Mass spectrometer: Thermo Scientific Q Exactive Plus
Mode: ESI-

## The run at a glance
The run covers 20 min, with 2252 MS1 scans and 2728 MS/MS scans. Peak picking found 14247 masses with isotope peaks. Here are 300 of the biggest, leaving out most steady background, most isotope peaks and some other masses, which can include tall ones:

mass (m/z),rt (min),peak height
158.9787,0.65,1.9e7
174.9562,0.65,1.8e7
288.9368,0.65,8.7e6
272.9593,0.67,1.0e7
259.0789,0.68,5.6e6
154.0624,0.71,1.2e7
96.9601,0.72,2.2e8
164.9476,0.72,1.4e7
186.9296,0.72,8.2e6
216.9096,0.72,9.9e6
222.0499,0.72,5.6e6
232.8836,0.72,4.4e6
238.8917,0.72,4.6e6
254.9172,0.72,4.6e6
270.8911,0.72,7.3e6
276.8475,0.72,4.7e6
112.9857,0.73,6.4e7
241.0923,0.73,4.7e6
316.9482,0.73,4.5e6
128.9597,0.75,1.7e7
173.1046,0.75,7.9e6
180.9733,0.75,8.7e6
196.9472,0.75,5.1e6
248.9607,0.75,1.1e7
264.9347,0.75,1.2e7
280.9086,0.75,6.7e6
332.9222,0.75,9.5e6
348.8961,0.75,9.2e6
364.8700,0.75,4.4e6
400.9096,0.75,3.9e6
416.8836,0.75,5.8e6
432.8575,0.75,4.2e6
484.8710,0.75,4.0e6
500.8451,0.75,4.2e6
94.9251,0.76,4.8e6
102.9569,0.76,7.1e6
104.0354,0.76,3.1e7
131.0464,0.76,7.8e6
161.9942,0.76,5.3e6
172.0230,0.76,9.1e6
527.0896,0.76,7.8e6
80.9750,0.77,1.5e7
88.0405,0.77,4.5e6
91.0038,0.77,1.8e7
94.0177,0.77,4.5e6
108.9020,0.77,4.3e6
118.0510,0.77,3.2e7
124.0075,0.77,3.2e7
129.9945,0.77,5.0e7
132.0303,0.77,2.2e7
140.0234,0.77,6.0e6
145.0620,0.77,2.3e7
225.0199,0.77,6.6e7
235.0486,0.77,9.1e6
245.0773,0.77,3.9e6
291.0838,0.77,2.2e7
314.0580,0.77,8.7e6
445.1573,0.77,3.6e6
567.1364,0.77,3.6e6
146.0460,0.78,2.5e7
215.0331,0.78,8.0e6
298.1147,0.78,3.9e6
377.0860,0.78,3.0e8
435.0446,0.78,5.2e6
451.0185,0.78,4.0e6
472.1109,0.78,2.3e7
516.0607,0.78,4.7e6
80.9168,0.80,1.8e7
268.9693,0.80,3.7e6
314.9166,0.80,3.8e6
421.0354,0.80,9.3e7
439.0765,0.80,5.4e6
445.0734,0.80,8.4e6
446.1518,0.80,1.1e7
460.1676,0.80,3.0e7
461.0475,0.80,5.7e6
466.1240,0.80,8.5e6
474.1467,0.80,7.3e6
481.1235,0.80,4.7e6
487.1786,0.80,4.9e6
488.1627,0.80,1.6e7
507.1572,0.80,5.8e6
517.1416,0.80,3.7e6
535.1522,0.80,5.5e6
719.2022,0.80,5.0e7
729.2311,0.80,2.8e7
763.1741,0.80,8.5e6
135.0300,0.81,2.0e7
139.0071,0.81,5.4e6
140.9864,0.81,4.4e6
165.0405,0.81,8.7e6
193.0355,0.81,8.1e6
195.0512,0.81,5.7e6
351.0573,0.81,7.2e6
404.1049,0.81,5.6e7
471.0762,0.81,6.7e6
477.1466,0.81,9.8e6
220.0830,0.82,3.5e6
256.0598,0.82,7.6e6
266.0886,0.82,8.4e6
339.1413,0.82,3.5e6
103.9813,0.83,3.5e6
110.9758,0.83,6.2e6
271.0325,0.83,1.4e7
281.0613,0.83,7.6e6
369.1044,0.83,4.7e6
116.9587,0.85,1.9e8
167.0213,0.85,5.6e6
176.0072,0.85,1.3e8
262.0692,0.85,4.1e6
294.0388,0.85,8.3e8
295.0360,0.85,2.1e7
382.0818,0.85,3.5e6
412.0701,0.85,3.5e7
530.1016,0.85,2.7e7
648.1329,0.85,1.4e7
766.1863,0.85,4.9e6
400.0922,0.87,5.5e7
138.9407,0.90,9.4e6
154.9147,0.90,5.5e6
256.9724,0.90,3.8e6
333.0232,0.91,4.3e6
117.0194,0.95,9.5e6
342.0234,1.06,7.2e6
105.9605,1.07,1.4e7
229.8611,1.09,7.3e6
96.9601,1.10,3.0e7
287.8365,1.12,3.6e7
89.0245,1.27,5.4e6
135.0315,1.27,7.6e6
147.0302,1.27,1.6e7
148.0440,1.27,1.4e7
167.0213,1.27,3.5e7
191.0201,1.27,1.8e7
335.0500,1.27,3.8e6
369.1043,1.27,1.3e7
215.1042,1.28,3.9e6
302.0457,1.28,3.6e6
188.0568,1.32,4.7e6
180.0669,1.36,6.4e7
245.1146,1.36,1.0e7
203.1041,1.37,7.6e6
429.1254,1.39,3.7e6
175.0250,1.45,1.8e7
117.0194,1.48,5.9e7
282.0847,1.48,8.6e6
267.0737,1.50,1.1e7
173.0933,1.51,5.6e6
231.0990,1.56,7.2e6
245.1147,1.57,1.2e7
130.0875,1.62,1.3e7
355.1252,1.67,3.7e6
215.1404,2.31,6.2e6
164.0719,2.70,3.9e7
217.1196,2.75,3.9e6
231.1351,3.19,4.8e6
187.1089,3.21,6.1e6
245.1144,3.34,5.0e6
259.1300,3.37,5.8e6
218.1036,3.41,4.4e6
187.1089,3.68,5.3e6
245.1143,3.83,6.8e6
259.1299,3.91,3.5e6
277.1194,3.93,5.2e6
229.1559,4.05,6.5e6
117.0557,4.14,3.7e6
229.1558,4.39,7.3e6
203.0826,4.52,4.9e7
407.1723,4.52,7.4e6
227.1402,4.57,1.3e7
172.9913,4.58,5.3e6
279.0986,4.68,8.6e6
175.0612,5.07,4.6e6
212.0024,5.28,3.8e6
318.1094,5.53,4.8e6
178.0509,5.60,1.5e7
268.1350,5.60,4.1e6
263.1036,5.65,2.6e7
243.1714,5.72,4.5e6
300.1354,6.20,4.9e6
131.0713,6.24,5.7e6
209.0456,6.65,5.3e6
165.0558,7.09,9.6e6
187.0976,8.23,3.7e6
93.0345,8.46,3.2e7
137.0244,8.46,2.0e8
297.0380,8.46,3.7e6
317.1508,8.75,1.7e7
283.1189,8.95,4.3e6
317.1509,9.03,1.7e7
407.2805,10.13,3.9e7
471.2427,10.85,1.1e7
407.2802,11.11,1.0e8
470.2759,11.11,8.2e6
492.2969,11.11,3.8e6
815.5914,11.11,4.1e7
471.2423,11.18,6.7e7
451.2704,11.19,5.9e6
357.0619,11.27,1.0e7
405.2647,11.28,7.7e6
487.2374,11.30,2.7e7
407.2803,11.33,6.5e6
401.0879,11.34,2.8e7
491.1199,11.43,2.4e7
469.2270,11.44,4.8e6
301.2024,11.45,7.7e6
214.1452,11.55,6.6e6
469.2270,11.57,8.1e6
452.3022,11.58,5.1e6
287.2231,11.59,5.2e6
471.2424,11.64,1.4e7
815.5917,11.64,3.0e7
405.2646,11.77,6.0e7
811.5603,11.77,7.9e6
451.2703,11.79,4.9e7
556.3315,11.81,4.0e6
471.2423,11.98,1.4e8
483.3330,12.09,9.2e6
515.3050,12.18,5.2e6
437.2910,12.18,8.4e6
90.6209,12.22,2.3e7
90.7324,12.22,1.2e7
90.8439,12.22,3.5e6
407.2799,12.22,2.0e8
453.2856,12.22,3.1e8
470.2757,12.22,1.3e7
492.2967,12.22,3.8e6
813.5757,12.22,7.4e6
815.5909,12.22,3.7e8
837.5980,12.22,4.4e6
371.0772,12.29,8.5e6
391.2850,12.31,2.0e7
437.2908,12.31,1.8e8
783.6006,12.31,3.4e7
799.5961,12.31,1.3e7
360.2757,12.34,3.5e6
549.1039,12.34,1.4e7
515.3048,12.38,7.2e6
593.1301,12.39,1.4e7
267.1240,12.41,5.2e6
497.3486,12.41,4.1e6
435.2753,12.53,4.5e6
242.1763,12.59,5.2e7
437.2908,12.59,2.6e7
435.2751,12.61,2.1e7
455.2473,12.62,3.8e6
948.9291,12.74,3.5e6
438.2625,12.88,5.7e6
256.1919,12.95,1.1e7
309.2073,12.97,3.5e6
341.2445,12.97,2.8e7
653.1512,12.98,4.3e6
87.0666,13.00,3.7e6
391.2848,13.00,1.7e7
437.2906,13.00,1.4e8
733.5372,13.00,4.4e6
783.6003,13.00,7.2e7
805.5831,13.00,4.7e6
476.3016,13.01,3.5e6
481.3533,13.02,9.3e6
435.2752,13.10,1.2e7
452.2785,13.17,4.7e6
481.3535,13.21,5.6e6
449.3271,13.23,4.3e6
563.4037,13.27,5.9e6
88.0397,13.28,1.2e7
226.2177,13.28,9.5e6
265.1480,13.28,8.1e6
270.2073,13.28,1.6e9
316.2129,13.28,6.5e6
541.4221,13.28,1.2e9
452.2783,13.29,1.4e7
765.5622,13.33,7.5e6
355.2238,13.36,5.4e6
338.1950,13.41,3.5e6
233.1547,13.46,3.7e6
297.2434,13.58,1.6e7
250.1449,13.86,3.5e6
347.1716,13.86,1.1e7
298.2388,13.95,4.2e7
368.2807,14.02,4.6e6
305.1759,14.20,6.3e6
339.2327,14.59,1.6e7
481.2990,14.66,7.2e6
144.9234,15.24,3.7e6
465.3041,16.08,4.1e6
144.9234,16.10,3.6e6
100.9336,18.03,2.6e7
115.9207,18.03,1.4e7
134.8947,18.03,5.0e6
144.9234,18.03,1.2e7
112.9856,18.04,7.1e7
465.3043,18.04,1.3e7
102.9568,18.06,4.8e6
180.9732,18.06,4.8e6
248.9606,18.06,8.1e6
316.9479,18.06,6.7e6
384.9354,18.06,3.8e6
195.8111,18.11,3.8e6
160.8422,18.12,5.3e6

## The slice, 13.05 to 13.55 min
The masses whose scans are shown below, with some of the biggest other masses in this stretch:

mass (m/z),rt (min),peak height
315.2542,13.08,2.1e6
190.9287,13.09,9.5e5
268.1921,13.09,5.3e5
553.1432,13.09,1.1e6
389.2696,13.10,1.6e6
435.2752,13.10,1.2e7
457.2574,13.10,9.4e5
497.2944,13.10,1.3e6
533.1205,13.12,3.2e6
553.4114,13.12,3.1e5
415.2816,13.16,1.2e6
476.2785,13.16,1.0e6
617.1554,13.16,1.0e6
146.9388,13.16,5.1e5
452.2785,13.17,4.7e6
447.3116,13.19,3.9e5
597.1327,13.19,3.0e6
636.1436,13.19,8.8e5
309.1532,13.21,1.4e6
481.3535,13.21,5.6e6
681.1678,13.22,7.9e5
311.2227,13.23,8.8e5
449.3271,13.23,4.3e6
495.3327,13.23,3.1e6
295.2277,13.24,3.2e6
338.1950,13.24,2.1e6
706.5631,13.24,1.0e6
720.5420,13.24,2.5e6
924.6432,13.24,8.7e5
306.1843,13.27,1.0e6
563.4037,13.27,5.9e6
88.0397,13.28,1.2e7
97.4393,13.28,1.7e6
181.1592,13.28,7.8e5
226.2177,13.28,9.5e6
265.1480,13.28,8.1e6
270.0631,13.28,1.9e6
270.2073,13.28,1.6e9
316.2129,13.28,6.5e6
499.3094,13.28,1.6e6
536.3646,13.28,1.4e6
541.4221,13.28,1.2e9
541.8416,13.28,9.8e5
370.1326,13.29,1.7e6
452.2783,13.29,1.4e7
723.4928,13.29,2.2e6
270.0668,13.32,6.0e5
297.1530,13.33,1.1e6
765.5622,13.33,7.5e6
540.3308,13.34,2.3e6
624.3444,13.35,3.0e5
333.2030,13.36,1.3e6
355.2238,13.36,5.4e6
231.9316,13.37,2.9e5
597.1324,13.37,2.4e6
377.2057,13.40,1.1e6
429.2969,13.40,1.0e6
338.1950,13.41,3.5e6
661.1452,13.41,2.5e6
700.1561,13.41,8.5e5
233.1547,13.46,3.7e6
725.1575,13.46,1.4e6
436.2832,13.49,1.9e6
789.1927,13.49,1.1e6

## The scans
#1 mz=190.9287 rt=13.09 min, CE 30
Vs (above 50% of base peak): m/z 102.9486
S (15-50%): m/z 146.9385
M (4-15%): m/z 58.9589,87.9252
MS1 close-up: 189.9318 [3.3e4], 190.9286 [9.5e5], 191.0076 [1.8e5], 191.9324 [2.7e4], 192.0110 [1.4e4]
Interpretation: Reads as inorganic or metal-containing ion. Confidence 0.80.

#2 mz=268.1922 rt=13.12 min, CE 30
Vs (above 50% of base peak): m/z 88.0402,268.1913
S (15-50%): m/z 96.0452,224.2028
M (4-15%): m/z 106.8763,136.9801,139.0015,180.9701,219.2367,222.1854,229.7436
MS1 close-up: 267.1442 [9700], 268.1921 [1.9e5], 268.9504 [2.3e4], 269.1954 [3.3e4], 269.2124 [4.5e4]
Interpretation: Composition C15H26NO3-; not identified further. Confidence 0.96.
Peak assignments:
  268.1913 C15H26NO3- (precursor)
  224.2028 C14H26NO- (loss of CO2)
  222.1854 C14H24NO- (loss of CH2O2)
  96.0452 C5H6NO- (loss of C10H20O2)
  88.0402 C3H6NO2- (loss of C12H20O)

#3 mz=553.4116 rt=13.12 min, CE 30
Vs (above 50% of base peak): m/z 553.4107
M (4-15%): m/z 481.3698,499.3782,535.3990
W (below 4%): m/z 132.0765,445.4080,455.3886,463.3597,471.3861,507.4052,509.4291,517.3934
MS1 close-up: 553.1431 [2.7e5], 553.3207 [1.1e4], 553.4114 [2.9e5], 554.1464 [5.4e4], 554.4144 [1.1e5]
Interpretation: Ion formula probably C32H57O7-. Confidence 0.83. The spectrum may be mixed.
Peak assignments:
  553.4107 C32H57O7- (precursor)
  535.3990 C32H55O6- (loss of H2O)
  507.4052 C31H55O5- (loss of CH2O2)
  499.3782 C32H51O4- (loss of 3 H2O)
  481.3698 C32H49O3-
  463.3597 C32H47O2-
  455.3886 C31H51O2-

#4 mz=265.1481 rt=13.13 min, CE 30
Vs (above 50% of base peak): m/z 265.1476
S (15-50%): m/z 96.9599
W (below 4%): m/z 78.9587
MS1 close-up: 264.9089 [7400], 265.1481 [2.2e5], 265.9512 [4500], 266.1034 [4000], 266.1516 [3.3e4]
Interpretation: Likely formula C12H26O4S ([M-H]-, ion C12H25O4S-). Confidence 0.87.
Peak assignments:
  265.1476 C12H25O4S- (precursor)
  96.9599 HO4S- (loss of C12H24)

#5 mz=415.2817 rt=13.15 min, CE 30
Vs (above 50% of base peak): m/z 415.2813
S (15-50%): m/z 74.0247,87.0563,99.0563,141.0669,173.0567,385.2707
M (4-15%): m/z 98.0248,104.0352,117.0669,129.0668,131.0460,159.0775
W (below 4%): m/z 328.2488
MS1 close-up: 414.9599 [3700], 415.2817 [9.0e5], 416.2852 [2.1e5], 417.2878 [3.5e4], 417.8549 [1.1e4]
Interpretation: Likely formula C21H40N2O6 ([M-H]-, ion C21H39N2O6-). Confidence 1.00. Likely class: Carboxylic acids and derivatives.
Structure candidates for C21H40N2O6 [M-H]-, most likely first:
  CCCCCCCCCCCCCC(O)CC(=O)NCC(=O)NC(CO)C(=O)O (in silico): 15%
  CC(C)CCCCCCCCCCC(O)CC(=O)NCC(=O)NC(CO)C(=O)O (in silico): 3%
  other: 82%
Peak assignments:
  415.2813 C21H39N2O6- (precursor)
  385.2707 C20H37N2O5- (loss of CH2O)
  328.2488 C18H34NO4- (loss of C3H5NO2)
  173.0567 C6H9N2O4-
  159.0775 C6H11N2O3-
  141.0669 C6H9N2O2-
  131.0460 C4H7N2O3-
  129.0668 C5H9N2O2-
  117.0669 C4H9N2O2-
  104.0352 C3H6NO3-
  99.0563 C4H7N2O-
  98.0248 C4H4NO2-
  87.0563 C3H7N2O-
  74.0247 C2H4NO2-

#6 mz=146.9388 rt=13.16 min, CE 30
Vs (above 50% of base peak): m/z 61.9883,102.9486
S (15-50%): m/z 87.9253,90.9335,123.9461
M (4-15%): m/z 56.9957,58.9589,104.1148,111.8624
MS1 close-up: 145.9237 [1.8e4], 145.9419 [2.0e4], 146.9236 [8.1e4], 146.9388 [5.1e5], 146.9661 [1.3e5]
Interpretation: Reads as inorganic or metal-containing ion. Confidence 0.80.

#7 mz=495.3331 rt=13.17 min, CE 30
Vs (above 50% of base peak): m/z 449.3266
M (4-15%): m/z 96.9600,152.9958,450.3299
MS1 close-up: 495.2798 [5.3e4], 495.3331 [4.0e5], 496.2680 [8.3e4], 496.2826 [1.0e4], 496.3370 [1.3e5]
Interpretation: Composition C28H47O7-; not identified further. Confidence 0.97. Likely class: Steroids and steroid derivatives.
Peak assignments:
  449.3266 C27H45O5- (loss of CH2O2)

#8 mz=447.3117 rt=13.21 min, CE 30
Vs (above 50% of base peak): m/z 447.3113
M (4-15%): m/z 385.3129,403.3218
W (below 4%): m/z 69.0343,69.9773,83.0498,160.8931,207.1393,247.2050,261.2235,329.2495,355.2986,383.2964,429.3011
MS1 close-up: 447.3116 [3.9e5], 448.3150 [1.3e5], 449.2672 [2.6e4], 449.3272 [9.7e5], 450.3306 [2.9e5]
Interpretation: Likely formula C27H44O5 ([M-H]-, ion C27H43O5-). Confidence 0.99. Likely class: Steroids and steroid derivatives.
Structure candidates for C27H44O5 [M-H]-, most likely first:
  CC(=CCCC(C)C1CCC2C3C(O)CC4CC(O)CCC4(C)C3CC(O)C12C)C(=O)O: 15%
  other: 85%
Peak assignments:
  447.3113 C27H43O5- (precursor)
  429.3011 C27H41O4- (loss of H2O)
  403.3218 C26H43O3- (loss of CO2)
  383.2964 C26H39O2- (loss of CH2O2 + H2O)
  329.2495 C22H33O2- (loss of C5H10O3)
  207.1393 C13H19O2-
  83.0498 C5H7O-
  69.0343 C4H5O-

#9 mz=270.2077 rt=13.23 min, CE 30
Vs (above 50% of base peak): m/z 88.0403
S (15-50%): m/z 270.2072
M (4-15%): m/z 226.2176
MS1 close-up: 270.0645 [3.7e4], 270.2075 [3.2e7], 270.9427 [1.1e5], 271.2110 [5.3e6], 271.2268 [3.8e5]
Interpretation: Composition C15H28NO3-; not identified further. Confidence 1.00. Likely class: Carboxylic acids and derivatives. Possibly formed in the source.
Peak assignments:
  270.2072 C15H28NO3- (precursor)
  226.2176 C14H28NO- (loss of CO2)
  88.0403 C3H6NO2- (loss of C12H22O)

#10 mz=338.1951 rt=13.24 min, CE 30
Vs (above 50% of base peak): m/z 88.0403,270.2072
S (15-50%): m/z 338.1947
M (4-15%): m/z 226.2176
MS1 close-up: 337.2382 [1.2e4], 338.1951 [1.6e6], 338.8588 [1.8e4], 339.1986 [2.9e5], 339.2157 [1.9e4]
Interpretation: [M-H+HCOONa]- of C15H29NO3; a weak lead is N-Dodecanoyl-N-methylglycine, CCCCCCCCCCCC(=O)N(C)CC(=O)O or something close to it. Confidence 0.69. Likely class: Carboxylic acids and derivatives. This ion alone may not settle the call.
Peak assignments:
  338.1947 C16H29NNaO5- (precursor)
  270.2072 C15H28NO3- (loss of CHNaO2)
  226.2176 C14H28NO- (loss of C2HNaO4)
  88.0403 C3H6NO2-

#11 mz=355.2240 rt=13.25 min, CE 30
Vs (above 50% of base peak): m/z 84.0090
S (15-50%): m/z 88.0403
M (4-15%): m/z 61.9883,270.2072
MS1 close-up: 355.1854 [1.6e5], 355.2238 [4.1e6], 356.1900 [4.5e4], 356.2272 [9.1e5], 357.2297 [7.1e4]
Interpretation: Formula only (level 4): ion C18H31N2O5-; adduct uncertain.
Peak assignments:
  270.2072 C15H28NO3- (loss of C3H3NO2)
  88.0403 C3H6NO2-
  84.0090 C3H2NO2-

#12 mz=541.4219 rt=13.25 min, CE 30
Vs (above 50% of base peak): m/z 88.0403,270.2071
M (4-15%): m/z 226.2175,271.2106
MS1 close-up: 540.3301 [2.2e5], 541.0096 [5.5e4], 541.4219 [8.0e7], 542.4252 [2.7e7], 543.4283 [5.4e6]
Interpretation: Comes out with scan 9, and together they fit one molecule, C15H29NO3, as [M-H]- there and [2M-H]- here. The ion is then C30H57N2O6-.
Peak assignments:
  270.2071 C15H28NO3-
  226.2175 C14H28NO-
  88.0403 C3H6NO2-

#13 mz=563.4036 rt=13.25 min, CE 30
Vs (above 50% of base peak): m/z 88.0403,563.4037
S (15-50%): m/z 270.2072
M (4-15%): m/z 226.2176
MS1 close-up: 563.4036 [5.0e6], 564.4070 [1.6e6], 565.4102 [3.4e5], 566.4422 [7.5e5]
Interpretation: Comes out with scan 9, and the two masses fit one molecule, C15H29NO3, as [M-H]- there and [2M+Na-2H]- here. So this ion is probably C30H56N2NaO6-.
Peak assignments:
  563.4037 C30H56N2NaO6- (precursor)
  270.2072 C15H28NO3-
  226.2176 C14H28NO-
  88.0403 C3H6NO2-

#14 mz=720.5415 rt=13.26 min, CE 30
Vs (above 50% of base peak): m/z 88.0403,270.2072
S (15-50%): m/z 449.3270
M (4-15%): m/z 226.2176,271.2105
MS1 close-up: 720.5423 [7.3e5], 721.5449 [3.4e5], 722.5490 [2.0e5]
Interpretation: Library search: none. Tentative formulas, best first: C42H74NO8-, score 0.72. The first would be C42H75NO8 as [M-H]-. Under C42H74NO8-: fragments: 449.3270 C27H45O5-, 270.2072 C15H28NO3-, 226.2176 C14H28NO-, 88.0403 C3H6NO2-.

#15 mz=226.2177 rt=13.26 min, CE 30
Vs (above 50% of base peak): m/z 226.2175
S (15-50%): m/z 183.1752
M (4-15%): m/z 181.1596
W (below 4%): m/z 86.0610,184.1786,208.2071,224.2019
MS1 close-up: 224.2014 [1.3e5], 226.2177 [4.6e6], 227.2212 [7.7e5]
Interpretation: Likely formula C14H29NO ([M-H]-, ion C14H28NO-). Confidence 0.98.
Peak assignments:
  226.2175 C14H28NO- (precursor)
  208.2071 C14H26N- (loss of H2O)
  183.1752 C12H23O- (loss of C2H5N)
  181.1596 C12H21O- (loss of C2H7N)
  86.0610 C4H8NO- (loss of C10H20)

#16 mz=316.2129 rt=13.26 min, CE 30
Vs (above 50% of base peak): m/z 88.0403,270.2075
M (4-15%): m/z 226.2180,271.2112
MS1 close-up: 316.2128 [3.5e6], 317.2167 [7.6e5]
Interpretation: Appears at about the same time as scan 9, and together they fit one molecule, C15H29NO3, as [M-H]- there and [M+HCOO]- here. The ion is then C16H30NO5-.
Peak assignments:
  270.2075 C15H28NO3- (loss of CH2O2)
  226.2180 C14H28NO- (loss of C2H2O4)
  88.0403 C3H6NO2-

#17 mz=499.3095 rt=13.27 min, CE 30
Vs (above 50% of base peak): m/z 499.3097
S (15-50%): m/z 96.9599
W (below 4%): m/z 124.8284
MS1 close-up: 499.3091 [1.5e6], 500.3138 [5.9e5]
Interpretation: Likely formula C27H48O6S ([M-H]-, ion C27H47O6S-). Confidence 0.96. Likely class: Steroids and steroid derivatives.
Structure candidates for C27H48O6S [M-H]-, most likely first:
  CC(C)CCCC(C)C1CCC2C3CC(O)C4(O)CC(OS(=O)(=O)O)CCC4(C)C3CCC12C: 18%
  CC(C)C(CCC(C)C1CCC2C3C(O)CC4CC(O)CCC4(C)C3CCC12C)OS(=O)(=O)O: 11%
  CC(CCC(O)(OS(=O)(=O)O)C(C)C)C1CCC2C3C(O)CC4CCCCC4(C)C3CCC12C: 6%
  other: 65%
Peak assignments:
  499.3097 C27H47O6S- (precursor)
  96.9599 HO4S-

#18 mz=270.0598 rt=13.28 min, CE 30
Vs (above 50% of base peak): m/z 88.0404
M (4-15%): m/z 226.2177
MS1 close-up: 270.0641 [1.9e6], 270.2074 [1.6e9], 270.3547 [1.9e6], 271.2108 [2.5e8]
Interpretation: [M-H]- of C15H13NO2S; a weak lead is metiazinic acid, CN1c2ccccc2Sc2ccc(CC(=O)O)cc21 or something close to it. Confidence 0.52.
Structure candidates for C15H13NO2S [M-H]-, most likely first:
  metiazinic acid, CN1c2ccccc2Sc2ccc(CC(=O)O)cc21: 48%
  other: 52%
Peak assignments:
  88.0404 C3H6NO2- (loss of C12H6S)

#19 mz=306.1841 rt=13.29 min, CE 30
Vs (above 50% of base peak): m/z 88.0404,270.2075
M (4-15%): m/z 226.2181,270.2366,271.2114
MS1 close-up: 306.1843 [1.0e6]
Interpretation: Appears at about the same time as scan 9, and together they fit one molecule, C15H29NO3, as [M-H]- there and [M+Cl]- here. The ion is then C15H29ClNO3-.
Peak assignments:
  270.2075 C15H28NO3- (loss of HCl)
  226.2181 C14H28NO- (loss of CHClO2)
  88.0404 C3H6NO2-

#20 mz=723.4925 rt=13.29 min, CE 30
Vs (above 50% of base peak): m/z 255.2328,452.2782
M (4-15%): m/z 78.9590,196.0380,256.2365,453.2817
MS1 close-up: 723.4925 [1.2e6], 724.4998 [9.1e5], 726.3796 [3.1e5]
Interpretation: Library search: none. Tentative formulas, best first: C36H72N2O10P-, score 0.47; C38H67N4O9-, score 0.20.

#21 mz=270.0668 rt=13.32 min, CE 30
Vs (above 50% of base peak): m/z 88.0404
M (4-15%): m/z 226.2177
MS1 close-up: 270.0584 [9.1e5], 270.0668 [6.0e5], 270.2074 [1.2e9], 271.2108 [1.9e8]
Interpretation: Ion formula probably C9H12N5O3S-. Confidence 0.52. The spectrum may be mixed.
Peak assignments:
  88.0404 C3H6NO2- (loss of C6H6N4OS)

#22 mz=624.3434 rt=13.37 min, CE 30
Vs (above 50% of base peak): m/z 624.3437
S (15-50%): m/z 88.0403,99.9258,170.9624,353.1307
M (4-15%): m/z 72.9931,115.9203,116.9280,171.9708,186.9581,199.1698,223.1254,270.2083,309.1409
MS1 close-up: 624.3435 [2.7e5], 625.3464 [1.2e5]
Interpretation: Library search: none. No formula scored well.

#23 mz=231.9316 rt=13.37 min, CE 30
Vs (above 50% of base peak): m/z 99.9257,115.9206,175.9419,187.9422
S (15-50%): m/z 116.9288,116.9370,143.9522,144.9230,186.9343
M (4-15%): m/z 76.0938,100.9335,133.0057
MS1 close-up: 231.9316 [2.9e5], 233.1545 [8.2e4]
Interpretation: Reads as inorganic or metal-containing ion. Confidence 0.80.

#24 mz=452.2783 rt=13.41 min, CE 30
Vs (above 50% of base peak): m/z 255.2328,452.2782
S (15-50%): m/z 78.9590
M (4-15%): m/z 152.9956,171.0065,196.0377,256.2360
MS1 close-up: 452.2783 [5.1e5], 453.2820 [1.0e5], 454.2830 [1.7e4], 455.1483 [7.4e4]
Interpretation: lysophosphatidylethanolamine; LPE 16:0; C21H44NO7P; [M-H]-.
Peak assignments:
  452.2782 C21H43NO7P- (precursor)
  255.2328 C16H31O2- (loss of C5H12NO5P)
  196.0377 C5H11NO5P-
  171.0065 C3H8O6P-
  152.9956 C3H6O5P-
  78.9590 O3P-

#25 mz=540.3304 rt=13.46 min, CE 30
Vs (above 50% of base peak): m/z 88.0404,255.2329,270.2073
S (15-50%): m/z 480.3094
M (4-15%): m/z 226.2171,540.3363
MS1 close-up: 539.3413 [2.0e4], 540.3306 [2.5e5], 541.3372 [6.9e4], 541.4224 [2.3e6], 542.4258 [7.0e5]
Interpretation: Fragments are those of a lysophosphatidylcholine. Mass fits LPC 16:0, C24H50NO7P, as [M+HCOO]-.
Peak assignments:
  540.3363 C25H51NO9P- (precursor)
  480.3094 C23H47NO7P- (loss of C2H4O2)
  270.2073 C15H28NO3-
  255.2329 C16H31O2-
  226.2171 C14H28NO-
  88.0404 C3H6NO2-

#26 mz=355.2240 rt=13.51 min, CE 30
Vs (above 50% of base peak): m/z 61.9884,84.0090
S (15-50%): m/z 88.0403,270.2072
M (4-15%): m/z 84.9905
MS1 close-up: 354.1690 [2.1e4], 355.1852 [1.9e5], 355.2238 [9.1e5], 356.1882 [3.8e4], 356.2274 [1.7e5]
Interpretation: Formula only (level 4): ion C18H31N2O5-; adduct uncertain.
Peak assignments:
  270.2072 C15H28NO3- (loss of C3H3NO2)
  88.0403 C3H6NO2-
  84.0090 C3H2NO2-

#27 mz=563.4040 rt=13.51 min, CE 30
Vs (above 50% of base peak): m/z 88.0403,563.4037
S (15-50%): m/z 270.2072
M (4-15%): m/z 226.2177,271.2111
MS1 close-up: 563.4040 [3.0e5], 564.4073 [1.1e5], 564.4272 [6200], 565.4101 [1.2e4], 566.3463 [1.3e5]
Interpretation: This mass peaks at the same time as that of scan 9, and together they fit one molecule, C15H29NO3, as [M-H]- there and [2M+Na-2H]- here. The ion is then C30H56N2NaO6-.
Peak assignments:
  563.4037 C30H56N2NaO6- (precursor)
  270.2072 C15H28NO3-
  226.2177 C14H28NO-
  88.0403 C3H6NO2-

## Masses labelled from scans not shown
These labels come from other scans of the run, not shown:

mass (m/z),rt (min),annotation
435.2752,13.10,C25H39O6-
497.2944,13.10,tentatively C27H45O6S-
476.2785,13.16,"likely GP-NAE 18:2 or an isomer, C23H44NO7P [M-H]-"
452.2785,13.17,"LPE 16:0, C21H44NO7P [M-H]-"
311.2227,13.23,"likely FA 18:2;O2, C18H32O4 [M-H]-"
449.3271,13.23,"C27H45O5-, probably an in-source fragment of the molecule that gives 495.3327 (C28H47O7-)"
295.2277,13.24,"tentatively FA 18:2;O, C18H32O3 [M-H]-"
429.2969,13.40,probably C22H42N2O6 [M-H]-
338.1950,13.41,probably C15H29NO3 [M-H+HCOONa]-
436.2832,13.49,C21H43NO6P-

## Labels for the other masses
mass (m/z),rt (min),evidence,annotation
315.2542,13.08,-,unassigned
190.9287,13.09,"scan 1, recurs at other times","probably an inorganic or metal-containing ion (perhaps background, or a peak's tail)"
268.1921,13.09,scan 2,C15H26NO3-
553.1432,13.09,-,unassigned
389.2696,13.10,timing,probably [M-H]- of the molecule that gives 435.2752 (C24H38O4)
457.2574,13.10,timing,probably [M-H+HCOONa]- of the molecule that gives 435.2752 (C24H38O4)
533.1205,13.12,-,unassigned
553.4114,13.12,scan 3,tentatively C32H57O7- (the spectrum may be mixed)
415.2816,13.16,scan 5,probably C21H40N2O6 [M-H]-
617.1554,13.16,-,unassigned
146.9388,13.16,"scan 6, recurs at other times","probably an inorganic or metal-containing ion (perhaps background, or a peak's tail)"
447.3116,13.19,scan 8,probably C27H44O5 [M-H]-
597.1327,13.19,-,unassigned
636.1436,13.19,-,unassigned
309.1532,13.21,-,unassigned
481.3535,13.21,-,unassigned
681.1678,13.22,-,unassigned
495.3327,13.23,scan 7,C28H47O7-
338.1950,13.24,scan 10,"tentatively N-Dodecanoyl-N-methylglycine or an isomer, C15H29NO3 [M-H+HCOONa]-, usually a lab contaminant"
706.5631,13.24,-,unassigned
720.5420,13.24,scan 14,unassigned
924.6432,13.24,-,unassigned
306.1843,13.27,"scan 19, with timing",probably [M+Cl]- of the molecule that gives 270.2073 (C15H29NO3)
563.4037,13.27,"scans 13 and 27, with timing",probably [2M+Na-2H]- of the molecule that gives 270.2073 (C15H29NO3)
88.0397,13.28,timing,probably an in-source fragment of the molecule that gives 270.2073 (C15H29NO3)
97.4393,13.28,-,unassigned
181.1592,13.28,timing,probably an in-source fragment of the molecule that gives 226.2177 (C14H29NO)
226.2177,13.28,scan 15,probably C14H29NO [M-H]-
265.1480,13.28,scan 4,probably C12H26O4S [M-H]-
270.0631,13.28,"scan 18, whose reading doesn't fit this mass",unassigned
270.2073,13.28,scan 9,"C15H28NO3-, which with 316.2129, 306.1843, 541.4221, 563.4037 and 88.0397 fits [M-H]- of C15H29NO3"
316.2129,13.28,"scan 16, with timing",probably [M+HCOO]- of the molecule that gives 270.2073 (C15H29NO3)
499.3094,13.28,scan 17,probably C27H48O6S [M-H]-
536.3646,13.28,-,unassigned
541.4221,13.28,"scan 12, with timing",probably [2M-H]- of the molecule that gives 270.2073 (C15H29NO3)
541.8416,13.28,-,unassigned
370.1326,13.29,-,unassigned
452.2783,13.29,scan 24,"LPE 16:0, C21H44NO7P [M-H]-"
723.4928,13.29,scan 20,unassigned
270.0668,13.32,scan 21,tentatively C9H12N5O3S- (the spectrum may be mixed)
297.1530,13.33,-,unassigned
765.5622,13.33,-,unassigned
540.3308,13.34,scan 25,"LPC 16:0, C24H50NO7P [M+HCOO]-"
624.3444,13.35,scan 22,unassigned
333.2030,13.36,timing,probably [M+NO3]- of the molecule that gives 338.1950 (C15H29NO3)
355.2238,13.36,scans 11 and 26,C18H31N2O5-
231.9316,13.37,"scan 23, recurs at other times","probably an inorganic or metal-containing ion (perhaps background, or a peak's tail)"
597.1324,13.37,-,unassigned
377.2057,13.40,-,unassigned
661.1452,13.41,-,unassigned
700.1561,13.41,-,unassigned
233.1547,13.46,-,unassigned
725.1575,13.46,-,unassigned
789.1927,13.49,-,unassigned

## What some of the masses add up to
- At 13.10 min, 3 masses probably come from one molecule, C24H38O4: 435.2752 [M+HCOO]-, 389.2696 [M-H]- and 457.2574 [M-H+HCOONa]-.
- At 13.28 min, 2 masses probably come from one molecule, C14H29NO: 226.2177 [M-H]- and 181.1592 fragment.
- At 13.28 min, 6 masses probably come from one molecule, C15H29NO3: 270.2073 [M-H]-, 316.2129 [M+HCOO]-, 306.1843 [M+Cl]-, 541.4221 [2M-H]-, 563.4037 [2M+Na-2H]- and 88.0397 fragment.
- At 13.41 min, 2 masses probably come from one molecule, C15H29NO3: 338.1950 [M-H+HCOONa]- and 333.2030 [M+NO3]-.